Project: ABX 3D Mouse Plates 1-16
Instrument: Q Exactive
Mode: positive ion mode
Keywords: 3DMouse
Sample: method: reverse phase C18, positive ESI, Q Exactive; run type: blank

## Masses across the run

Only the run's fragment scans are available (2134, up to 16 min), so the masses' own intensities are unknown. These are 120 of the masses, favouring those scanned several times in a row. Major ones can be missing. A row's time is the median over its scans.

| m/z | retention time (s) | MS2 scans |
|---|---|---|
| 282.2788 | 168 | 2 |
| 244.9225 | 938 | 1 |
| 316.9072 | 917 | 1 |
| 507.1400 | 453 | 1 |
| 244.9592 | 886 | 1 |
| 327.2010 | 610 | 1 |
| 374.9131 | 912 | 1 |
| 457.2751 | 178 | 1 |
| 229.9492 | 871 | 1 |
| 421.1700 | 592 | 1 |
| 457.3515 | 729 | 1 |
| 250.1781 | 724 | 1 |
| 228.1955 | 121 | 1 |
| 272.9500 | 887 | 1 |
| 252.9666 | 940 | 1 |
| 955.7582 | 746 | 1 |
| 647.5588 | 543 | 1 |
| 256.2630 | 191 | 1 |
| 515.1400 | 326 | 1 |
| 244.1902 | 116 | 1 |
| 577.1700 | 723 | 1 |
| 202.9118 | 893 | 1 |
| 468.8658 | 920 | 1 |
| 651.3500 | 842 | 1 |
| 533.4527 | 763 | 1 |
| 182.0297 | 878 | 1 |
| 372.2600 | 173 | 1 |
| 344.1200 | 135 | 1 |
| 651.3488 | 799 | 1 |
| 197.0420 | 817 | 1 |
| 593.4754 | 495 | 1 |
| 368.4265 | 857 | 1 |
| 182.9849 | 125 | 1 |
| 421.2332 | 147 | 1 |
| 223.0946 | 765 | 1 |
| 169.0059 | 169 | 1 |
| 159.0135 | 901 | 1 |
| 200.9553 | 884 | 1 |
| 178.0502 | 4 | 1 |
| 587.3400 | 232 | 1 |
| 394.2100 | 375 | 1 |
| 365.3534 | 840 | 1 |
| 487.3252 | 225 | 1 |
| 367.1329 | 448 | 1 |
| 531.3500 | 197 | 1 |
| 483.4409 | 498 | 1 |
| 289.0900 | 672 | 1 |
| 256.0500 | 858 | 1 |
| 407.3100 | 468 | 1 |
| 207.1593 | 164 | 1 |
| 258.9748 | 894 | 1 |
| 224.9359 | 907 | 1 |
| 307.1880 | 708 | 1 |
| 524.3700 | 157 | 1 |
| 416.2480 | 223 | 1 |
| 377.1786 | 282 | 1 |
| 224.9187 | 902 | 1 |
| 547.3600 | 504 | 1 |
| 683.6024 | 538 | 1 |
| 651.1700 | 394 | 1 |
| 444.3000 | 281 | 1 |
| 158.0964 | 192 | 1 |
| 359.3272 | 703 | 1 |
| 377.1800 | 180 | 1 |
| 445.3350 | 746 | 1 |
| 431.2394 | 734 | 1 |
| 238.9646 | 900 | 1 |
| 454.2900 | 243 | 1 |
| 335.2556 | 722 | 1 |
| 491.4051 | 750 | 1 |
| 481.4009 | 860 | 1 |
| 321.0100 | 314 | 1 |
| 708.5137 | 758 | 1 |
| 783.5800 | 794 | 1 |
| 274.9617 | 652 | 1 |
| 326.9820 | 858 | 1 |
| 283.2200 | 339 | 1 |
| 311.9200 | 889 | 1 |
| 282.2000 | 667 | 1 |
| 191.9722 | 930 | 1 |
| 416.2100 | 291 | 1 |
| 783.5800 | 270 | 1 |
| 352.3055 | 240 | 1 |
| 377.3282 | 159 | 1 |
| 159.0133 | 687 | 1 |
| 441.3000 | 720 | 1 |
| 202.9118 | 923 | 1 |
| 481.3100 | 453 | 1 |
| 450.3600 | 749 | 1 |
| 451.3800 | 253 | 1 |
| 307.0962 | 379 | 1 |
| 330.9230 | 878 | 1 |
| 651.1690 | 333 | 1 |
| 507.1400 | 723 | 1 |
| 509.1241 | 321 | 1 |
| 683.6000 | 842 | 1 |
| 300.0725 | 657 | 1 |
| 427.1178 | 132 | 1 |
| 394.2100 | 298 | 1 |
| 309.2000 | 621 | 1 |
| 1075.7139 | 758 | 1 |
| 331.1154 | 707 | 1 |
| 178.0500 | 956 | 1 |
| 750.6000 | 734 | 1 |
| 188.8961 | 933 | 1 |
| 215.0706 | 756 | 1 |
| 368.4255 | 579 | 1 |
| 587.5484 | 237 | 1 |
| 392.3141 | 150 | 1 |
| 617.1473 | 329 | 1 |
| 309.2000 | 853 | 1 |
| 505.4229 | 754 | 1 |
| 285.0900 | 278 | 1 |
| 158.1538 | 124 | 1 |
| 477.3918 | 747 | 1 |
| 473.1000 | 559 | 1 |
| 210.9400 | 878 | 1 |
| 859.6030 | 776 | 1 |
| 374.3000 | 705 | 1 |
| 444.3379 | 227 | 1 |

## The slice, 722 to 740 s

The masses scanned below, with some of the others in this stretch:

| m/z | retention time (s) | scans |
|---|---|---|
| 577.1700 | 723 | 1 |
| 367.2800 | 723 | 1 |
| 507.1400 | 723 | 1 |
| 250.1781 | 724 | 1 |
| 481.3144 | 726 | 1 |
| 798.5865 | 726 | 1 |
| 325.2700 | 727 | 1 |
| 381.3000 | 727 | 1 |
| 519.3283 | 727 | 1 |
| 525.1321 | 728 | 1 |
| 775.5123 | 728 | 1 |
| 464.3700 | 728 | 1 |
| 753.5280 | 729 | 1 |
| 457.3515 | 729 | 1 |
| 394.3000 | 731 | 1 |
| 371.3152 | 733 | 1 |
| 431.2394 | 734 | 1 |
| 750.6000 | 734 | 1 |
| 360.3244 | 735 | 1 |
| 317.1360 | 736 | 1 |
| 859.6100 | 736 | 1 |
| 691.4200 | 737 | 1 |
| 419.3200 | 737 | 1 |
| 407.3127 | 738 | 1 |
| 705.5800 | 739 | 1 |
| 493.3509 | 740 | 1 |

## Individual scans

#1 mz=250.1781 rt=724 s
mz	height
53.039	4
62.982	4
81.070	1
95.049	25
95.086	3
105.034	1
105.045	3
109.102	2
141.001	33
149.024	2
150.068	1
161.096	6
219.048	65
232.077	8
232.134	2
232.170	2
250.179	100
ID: Small ions: 53.039 C4H5+.

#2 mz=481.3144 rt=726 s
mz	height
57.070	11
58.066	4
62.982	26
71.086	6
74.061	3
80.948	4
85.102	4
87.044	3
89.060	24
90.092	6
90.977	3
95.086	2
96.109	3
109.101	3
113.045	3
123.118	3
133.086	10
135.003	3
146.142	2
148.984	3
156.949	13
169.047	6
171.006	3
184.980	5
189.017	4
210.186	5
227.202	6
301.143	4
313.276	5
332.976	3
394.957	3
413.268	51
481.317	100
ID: Small ions: 90.092 C4H12NO+, 89.060 C4H9O2+, 85.102 C6H13+, 71.086 C5H11+, 57.070 C4H9+. Commonly read as 89.060 (polyethylene glycol unit), though other structures fit.

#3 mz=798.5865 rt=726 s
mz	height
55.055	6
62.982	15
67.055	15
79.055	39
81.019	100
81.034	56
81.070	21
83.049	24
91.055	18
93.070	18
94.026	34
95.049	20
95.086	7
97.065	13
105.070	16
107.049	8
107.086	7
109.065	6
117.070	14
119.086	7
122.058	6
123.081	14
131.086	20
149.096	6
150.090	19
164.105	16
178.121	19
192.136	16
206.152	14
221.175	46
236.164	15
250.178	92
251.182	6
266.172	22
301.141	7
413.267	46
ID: Small ions: 131.086 C10H11+, 93.070 C7H9+, 91.055 C7H7+, 81.070 C6H9+, 79.055 C6H7+. Commonly read as 91.055 (benzyl or tropylium), though other structures fit.

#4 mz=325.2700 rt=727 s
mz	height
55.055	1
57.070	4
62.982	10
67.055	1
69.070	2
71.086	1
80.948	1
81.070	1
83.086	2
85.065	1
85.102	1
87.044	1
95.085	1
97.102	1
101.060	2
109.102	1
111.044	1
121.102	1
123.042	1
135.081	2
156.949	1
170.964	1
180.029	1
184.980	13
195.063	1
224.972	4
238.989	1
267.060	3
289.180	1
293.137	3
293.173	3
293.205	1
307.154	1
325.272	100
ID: Small ions: 97.102 C7H13+, 95.085 C7H11+, 83.086 C6H11+, 69.070 C5H9+, 57.070 C4H9+.

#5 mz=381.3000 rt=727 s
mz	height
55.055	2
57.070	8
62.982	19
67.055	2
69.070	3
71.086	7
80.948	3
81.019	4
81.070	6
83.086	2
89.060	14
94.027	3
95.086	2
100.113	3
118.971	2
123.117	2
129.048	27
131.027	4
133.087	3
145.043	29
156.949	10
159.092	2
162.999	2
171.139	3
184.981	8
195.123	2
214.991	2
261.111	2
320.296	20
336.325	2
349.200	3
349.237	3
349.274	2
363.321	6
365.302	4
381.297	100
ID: Small ions: 133.087 C6H13O3+, 89.060 C4H9O2+, 81.070 C6H9+, 71.086 C5H11+, 57.070 C4H9+. Commonly read as 89.060 (polyethylene glycol unit), though other structures fit.

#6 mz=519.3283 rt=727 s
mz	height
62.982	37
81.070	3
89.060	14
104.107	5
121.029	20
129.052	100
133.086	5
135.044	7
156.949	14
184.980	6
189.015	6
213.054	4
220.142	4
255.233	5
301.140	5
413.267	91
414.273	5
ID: Ion formula probably C28H48NaO7+. (p = 0.53)

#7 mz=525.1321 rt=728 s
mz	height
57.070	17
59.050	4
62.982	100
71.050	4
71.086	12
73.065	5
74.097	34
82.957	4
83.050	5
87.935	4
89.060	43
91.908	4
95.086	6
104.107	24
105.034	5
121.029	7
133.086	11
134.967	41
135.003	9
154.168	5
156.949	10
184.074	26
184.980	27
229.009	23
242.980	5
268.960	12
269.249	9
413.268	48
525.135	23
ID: Small ions: 104.107 C5H14NO+, 89.060 C4H9O2+, 74.097 C4H12N+, 71.086 C5H11+, 57.070 C4H9+. Commonly read as 104.107 (choline), 89.060 (polyethylene glycol unit), though other structures fit.

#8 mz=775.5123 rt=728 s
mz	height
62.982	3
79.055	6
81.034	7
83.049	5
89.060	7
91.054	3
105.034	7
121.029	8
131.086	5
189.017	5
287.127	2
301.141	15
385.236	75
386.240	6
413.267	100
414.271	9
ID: Ion formula probably C46H72NaO8+. (p = 0.53)

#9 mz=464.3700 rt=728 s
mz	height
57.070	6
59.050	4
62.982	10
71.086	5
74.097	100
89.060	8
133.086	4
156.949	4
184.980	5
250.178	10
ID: Small ions: 89.060 C4H9O2+, 74.097 C4H12N+, 57.070 C4H9+.

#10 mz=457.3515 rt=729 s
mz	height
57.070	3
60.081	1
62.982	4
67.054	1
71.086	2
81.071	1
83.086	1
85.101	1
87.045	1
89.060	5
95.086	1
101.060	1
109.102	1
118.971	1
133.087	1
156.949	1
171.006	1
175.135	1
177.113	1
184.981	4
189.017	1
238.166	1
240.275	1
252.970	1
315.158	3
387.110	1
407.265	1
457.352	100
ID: Small ions: 95.086 C7H11+, 89.060 C4H9O2+, 71.086 C5H11+, 60.081 C3H10N+, 57.070 C4H9+. Commonly read as 89.060 (polyethylene glycol unit), though other structures fit.

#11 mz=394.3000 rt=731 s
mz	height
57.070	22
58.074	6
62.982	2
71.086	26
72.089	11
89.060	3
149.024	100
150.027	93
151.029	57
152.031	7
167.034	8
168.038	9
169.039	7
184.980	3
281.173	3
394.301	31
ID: Small ions: 71.086 C5H11+, 57.070 C4H9+.

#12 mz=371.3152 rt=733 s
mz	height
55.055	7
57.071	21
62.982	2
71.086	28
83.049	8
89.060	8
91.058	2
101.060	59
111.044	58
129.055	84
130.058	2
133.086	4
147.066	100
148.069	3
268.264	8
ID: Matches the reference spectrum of Di(2-ethylhexyl) adipate. Formula C22H42O4, ion [M+H]+, structure CCCCC(CC)COC(=O)CCCCC(=O)OCC(CC)CCCC.

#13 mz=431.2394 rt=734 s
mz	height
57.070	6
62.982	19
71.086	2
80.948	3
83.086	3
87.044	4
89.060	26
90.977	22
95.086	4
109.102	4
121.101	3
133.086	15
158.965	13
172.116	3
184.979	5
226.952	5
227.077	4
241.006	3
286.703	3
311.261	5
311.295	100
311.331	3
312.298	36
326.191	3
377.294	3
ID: Small ions: 89.060 C4H9O2+, 57.070 C4H9+. Commonly read as 89.060 (polyethylene glycol unit), though other structures fit.

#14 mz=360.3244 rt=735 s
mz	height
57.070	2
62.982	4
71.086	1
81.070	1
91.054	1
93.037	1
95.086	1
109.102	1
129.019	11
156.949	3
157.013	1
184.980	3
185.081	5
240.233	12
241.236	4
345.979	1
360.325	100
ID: Small ions: 109.102 C8H13+, 91.054 C7H7+, 81.070 C6H9+, 71.086 C5H11+, 57.070 C4H9+.

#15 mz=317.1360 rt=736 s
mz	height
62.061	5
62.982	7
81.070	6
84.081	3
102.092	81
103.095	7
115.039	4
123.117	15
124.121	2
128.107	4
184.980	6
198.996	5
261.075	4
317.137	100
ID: Small ions: 123.117 C9H15+, 115.039 C5H7O3+, 81.070 C6H9+, 62.061 C2H8NO+.

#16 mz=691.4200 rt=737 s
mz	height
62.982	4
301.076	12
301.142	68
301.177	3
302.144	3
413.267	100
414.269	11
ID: Ion C40H60NaO8+, likely [M+Na]+ of C40H60O8; structure open. (p = 0.82)

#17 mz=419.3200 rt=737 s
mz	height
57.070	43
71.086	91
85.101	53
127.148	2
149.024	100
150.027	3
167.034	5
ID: Small ions: 85.101 C6H13+, 71.086 C5H11+, 57.070 C4H9+. Tentative formulas, best first: C23H47O4S+ 0.29.

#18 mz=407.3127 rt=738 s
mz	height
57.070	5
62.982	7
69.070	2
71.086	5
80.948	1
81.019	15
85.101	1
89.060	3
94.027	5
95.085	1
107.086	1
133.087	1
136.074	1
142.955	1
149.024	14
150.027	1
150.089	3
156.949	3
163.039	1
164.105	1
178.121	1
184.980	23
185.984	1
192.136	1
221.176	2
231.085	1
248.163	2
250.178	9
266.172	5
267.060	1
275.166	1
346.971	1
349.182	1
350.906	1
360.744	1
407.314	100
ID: Small ions: 95.085 C7H11+, 89.060 C4H9O2+, 71.086 C5H11+, 69.070 C5H9+, 57.070 C4H9+.

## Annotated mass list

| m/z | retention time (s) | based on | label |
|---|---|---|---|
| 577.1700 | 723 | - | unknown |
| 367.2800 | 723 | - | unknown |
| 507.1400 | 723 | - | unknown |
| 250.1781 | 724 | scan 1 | unknown |
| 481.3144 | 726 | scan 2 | unknown |
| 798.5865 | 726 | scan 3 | unknown |
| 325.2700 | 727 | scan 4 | unknown |
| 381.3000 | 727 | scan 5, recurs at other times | unknown (perhaps background, or a peak's tail) |
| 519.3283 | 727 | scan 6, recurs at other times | tentatively C28H48NaO7+ (perhaps background, or a peak's tail) |
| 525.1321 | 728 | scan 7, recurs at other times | unknown (perhaps background, or a peak's tail) |
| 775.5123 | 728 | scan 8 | tentatively C46H72NaO8+ |
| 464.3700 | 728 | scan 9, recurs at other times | unknown (perhaps background, or a peak's tail) |
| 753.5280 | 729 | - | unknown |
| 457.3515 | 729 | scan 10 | unknown |
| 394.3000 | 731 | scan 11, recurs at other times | unknown (perhaps background, or a peak's tail) |
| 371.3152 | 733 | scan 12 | putatively Di(2-ethylhexyl) adipate, C22H42O4 [M+H]+, usually a lab contaminant |
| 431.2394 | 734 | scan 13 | unknown |
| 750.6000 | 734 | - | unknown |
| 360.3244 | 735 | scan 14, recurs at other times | unknown (perhaps background, or a peak's tail) |
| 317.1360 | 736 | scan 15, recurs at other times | unknown (perhaps background, or a peak's tail) |
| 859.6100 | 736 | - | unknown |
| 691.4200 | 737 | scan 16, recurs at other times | probably C40H60O8 [M+Na]+ (perhaps background, or a peak's tail) |
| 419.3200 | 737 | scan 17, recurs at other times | unknown (perhaps background, or a peak's tail) |
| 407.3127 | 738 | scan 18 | unknown |
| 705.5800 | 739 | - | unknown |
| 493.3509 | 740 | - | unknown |